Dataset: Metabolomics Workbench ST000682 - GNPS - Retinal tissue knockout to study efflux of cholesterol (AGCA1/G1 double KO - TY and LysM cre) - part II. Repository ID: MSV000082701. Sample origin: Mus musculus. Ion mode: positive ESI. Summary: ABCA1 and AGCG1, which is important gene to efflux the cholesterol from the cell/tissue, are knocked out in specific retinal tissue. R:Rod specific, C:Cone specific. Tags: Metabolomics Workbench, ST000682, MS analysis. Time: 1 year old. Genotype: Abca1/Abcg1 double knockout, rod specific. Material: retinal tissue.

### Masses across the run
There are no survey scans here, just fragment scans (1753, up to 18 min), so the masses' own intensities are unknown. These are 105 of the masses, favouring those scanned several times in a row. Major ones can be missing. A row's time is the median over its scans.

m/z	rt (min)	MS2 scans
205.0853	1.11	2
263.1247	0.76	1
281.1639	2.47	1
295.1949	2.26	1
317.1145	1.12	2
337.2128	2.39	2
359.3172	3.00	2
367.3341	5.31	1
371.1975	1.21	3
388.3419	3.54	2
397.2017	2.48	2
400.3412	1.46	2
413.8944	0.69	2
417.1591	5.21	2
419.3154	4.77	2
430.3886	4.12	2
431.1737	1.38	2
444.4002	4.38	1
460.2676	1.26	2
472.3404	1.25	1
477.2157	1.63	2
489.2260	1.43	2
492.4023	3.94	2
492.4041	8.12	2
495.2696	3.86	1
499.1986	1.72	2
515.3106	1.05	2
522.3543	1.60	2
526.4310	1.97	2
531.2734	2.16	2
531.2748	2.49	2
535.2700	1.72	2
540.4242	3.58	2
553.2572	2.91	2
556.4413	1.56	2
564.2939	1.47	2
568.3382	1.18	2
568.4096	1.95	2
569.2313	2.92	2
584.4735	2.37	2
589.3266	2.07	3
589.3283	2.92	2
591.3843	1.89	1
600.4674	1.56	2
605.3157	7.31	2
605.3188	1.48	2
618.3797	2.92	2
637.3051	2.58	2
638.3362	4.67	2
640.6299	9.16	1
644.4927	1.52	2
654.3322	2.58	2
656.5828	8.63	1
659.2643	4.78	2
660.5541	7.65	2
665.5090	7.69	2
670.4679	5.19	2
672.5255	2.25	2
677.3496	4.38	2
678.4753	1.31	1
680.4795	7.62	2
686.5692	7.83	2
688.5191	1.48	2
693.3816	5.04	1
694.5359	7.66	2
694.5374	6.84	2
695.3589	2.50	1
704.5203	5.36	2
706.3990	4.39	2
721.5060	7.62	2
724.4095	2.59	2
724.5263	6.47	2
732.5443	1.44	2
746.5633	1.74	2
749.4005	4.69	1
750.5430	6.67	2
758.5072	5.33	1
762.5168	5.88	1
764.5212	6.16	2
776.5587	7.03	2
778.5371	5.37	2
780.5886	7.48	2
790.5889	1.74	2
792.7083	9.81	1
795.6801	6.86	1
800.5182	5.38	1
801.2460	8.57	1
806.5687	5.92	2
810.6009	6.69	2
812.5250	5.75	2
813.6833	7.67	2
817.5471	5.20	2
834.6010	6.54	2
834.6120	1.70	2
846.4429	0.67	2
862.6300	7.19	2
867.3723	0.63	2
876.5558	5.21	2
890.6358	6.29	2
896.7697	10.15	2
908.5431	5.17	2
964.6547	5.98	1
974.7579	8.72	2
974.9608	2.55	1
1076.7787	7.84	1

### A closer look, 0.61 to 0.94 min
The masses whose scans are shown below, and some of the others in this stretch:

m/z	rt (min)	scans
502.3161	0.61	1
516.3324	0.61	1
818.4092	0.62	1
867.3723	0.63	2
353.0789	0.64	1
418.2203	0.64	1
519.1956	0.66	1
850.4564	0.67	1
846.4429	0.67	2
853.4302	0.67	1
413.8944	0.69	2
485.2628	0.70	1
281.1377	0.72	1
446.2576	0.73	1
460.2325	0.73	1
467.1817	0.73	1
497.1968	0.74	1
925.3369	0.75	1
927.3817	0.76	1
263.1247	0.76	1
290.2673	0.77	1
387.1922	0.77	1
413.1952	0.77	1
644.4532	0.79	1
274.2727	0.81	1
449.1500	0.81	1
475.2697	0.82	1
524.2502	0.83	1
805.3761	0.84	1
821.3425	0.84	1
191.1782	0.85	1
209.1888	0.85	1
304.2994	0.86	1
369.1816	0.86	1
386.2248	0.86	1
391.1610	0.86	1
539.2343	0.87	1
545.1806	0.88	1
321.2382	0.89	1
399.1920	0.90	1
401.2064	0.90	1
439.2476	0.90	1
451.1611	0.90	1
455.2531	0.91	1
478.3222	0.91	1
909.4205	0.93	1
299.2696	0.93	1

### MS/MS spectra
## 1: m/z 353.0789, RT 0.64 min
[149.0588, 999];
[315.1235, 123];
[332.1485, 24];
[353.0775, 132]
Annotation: Tentative composition C18H18KO5+. Another ion of the same compound would help confirm this.
Annotated peaks: m/z 149.0588 C9H9O2+; m/z 353.0775 C18H18KO5+ precursor

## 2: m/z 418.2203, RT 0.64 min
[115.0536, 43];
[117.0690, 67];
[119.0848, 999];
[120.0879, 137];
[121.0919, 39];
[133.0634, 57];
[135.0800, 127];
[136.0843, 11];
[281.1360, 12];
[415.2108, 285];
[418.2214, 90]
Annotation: Small ions: 119.0848 C9H11+, 117.0690 C9H9+.

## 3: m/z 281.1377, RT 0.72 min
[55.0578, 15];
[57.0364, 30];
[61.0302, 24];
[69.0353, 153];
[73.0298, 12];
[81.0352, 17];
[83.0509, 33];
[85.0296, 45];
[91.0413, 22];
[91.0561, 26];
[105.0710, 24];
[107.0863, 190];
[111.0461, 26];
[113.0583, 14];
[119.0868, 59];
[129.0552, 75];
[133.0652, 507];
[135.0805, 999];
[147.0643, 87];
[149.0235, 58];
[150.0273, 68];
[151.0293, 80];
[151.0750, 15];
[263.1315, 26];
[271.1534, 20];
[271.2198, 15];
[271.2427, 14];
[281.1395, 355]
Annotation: The ion is C15H21O5+.
Annotated peaks: m/z 107.0863 C8H11+; m/z 129.0552 C6H9O3+; m/z 133.0652 C9H9O+; m/z 135.0805 C9H11O+; m/z 147.0643 C6H11O4+; m/z 149.0235 C8H5O3+; m/z 281.1395 C15H21O5+ precursor

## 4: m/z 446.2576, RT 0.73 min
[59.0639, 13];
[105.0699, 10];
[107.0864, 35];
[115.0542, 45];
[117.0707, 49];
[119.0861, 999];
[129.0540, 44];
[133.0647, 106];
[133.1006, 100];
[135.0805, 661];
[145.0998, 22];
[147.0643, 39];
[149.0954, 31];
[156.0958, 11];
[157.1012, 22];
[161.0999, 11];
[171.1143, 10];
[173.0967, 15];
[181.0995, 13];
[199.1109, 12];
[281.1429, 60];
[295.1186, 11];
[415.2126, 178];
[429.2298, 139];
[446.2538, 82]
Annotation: Formula candidates: C22H40NO6S+ 0.84. The first would be C22H36O6S as [M+NH4]+. If C22H40NO6S+: fragment formulas: 429.2298 C22H37O6S+, 415.2126 C21H35O6S+, 281.1429 C12H25O5S+, 135.0805 C9H11O+, 133.1006 C10H13+, 133.0647 C9H9O+, 129.0540 C6H9O3+, 119.0861 C9H11+, 117.0707 C9H9+, 115.0542 C9H7+. Neutral losses: NH3 to 429.2298.

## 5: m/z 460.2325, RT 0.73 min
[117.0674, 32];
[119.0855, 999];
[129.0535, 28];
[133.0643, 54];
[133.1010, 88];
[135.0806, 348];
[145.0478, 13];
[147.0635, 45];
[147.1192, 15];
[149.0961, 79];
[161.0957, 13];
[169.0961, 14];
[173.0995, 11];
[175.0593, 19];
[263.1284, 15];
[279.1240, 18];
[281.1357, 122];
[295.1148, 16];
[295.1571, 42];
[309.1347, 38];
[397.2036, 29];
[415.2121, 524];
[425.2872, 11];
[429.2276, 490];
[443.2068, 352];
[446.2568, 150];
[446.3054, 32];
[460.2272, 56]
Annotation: C25H34NO7+; most likely C25H30O7 as [M+NH4]+. No structure assigned.
Annotated peaks: m/z 119.0855 C9H11+; m/z 133.0643 C9H9O+; m/z 133.1010 C10H13+; m/z 135.0806 C9H11O+; m/z 149.0961 C10H13O+; m/z 415.2121 C24H31O6+; m/z 443.2068 C25H31O7+

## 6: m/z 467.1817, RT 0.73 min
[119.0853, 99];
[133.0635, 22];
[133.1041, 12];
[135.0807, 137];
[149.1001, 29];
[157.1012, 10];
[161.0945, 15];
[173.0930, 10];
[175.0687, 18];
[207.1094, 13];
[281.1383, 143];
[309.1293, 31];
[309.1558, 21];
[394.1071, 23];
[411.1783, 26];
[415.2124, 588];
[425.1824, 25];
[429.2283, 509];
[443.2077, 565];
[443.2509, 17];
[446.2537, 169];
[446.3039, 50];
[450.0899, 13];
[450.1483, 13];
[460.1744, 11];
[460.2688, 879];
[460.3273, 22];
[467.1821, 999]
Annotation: Small ions: 135.0807 C9H11O+, 119.0853 C9H11+.

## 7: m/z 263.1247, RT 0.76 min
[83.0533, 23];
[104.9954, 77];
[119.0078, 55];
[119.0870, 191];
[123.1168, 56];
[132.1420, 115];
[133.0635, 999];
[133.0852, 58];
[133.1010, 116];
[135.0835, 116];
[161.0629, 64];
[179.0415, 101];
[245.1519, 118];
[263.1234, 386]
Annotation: Small ions: 133.1010 C10H13+, 123.1168 C9H15+.

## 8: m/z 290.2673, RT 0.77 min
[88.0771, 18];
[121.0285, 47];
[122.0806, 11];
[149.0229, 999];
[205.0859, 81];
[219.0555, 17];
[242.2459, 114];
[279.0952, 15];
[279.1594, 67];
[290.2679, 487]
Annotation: The ion is C16H36NO3+.

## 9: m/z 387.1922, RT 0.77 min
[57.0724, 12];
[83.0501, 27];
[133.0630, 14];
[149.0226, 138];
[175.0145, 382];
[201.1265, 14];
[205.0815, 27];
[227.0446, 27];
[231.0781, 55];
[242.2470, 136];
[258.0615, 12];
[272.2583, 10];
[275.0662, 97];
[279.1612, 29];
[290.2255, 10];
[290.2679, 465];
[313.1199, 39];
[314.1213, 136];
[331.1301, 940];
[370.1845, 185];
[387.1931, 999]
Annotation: Tentative composition C21H27N2O5+. A better scan would help confirm this.
Annotated peaks: m/z 149.0226 C8H5O3+; m/z 275.0662 C13H11N2O5+; m/z 313.1199 C17H17N2O4+; m/z 331.1301 C17H19N2O5+; m/z 387.1931 C21H27N2O5+ precursor

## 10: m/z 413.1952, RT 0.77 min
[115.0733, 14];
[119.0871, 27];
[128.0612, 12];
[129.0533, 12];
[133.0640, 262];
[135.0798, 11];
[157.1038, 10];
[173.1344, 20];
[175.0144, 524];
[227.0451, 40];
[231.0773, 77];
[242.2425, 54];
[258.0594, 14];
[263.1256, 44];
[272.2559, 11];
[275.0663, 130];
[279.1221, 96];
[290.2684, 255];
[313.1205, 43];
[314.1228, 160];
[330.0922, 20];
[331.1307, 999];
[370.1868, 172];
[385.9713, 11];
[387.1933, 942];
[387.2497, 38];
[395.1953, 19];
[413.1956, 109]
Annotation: Tentative composition C24H29O6+. A better scan would help confirm this. Much of the strong signal is not assigned to this ion.

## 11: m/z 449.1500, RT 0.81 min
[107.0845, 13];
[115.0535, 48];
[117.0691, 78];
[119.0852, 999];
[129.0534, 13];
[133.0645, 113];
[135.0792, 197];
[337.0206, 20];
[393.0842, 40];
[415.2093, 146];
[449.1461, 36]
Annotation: Small ions: 119.0852 C9H11+, 117.0691 C9H9+.

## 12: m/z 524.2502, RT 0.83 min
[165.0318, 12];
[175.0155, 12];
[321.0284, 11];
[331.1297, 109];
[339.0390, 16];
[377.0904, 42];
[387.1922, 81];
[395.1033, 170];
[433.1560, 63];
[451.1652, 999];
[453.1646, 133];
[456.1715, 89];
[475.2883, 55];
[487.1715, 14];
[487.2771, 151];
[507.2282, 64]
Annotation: Tentative composition C26H38NO10+. Another ion of the same compound would help confirm this. Much of the strong signal is not assigned to this ion.

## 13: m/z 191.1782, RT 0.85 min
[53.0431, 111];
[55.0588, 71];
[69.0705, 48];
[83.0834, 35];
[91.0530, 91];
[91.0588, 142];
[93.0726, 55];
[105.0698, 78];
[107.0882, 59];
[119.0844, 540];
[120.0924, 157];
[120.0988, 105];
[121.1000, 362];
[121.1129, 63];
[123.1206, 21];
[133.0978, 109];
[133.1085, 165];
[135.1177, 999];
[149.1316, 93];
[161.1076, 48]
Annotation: Tentative composition C14H23+. Another ion of the same compound would help confirm this.

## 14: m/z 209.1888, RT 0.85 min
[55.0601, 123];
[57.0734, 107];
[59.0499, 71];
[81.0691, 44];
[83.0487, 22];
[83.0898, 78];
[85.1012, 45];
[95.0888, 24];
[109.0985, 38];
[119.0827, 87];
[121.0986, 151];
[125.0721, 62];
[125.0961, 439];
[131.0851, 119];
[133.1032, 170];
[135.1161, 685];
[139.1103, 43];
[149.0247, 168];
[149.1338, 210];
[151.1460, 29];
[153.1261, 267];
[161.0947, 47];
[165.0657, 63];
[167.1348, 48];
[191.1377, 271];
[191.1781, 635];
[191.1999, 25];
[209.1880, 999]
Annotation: Neutral losses: H2O to 191.1781, C4H8 to 153.1261. Small ions: 135.1161 C10H15+, 125.0961 C8H13O+, 85.1012 C6H13+, 81.0691 C6H9+, 59.0499 C3H7O+.

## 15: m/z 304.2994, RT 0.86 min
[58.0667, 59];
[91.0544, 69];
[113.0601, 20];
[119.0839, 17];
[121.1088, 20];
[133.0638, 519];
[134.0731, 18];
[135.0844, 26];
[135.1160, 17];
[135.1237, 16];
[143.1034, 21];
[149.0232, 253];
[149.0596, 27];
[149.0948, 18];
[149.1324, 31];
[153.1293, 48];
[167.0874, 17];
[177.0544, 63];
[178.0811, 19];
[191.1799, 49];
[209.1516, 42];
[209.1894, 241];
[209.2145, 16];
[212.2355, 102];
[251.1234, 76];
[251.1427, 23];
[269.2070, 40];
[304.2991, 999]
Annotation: Tentative composition C21H38N+. A better scan would help confirm this.

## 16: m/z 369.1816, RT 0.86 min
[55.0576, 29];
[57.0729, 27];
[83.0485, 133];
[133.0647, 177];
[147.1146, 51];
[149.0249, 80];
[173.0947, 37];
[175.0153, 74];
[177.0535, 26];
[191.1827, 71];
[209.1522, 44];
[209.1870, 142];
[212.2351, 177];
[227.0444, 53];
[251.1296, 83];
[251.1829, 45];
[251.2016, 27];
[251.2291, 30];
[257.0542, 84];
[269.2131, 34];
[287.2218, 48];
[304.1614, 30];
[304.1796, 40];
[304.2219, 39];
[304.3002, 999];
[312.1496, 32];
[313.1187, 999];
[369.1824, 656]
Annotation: Tentative composition C21H25N2O4+. A better scan would help confirm this.

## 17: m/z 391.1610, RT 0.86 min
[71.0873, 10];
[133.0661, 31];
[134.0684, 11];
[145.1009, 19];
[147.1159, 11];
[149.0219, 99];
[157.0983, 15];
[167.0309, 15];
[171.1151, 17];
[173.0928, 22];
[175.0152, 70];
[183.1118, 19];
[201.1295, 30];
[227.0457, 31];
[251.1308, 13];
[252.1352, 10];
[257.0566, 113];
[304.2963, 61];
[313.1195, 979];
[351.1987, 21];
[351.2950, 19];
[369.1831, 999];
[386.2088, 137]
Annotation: Tentative composition C21H24N2NaO4+. Another ion of the same compound would help confirm this.

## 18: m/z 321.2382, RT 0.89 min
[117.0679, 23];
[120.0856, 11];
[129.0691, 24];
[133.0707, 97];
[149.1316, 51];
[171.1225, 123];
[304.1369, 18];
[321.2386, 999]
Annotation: Not annotated.

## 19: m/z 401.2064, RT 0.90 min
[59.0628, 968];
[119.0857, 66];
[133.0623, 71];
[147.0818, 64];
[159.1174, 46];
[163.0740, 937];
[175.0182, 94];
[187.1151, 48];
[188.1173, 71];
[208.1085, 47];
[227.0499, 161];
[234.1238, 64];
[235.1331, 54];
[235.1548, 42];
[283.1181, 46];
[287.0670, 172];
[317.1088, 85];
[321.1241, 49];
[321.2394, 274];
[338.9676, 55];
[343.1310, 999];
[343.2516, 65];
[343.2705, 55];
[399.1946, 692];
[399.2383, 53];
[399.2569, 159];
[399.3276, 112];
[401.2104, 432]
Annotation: Neutral losses: HPO3 to 321.2394. Small ions: 119.0857 C9H11+.

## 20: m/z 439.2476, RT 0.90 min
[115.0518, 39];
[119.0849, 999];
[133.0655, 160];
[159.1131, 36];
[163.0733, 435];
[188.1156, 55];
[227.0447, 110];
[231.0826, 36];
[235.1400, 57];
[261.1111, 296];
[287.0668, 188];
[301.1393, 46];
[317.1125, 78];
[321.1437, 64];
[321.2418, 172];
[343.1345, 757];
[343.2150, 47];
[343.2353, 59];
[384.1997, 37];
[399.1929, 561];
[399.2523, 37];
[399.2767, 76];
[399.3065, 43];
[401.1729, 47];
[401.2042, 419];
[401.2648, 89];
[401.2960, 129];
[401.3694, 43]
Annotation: Tentative composition C27H35O5+.

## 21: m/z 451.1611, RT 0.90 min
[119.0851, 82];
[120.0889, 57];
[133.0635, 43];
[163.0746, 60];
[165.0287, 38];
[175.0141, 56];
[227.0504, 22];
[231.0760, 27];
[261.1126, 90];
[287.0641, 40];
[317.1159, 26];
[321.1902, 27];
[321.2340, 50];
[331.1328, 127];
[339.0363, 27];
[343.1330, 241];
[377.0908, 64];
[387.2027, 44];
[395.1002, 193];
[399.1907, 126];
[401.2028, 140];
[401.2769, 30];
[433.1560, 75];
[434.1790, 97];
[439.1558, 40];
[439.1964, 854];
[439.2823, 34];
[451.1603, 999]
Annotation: Neutral losses: C4H8 to 395.1002. Small ions: 119.0851 C9H11+.

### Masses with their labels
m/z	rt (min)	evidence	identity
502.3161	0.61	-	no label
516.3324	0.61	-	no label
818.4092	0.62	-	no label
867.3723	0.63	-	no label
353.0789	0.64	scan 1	tentatively C18H18KO5+
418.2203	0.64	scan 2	no label
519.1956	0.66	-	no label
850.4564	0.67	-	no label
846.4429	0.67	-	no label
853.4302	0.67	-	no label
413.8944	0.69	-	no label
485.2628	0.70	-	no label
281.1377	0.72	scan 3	C15H21O5+
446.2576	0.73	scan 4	no label
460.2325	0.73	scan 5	probably C25H30O7 [M+NH4]+
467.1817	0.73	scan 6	no label
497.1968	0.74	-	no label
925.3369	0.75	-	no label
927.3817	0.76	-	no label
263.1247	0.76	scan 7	no label
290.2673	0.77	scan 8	probably C16H36NO3+
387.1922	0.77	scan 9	tentatively C21H27N2O5+
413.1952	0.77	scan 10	tentatively C24H29O6+ (the spectrum may be mixed)
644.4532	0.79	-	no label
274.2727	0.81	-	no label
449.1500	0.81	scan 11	no label
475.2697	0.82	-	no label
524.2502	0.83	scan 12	tentatively C26H38NO10+ (the spectrum may be mixed)
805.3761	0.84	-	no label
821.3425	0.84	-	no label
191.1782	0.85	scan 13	tentatively C14H23+
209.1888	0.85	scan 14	no label
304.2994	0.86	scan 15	tentatively C21H38N+
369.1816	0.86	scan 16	tentatively C21H25N2O4+
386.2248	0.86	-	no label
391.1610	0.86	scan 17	tentatively C21H24N2NaO4+
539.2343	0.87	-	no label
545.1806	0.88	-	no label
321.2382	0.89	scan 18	no label
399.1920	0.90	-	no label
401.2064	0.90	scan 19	no label
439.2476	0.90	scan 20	tentatively C27H35O5+
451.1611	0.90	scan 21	no label
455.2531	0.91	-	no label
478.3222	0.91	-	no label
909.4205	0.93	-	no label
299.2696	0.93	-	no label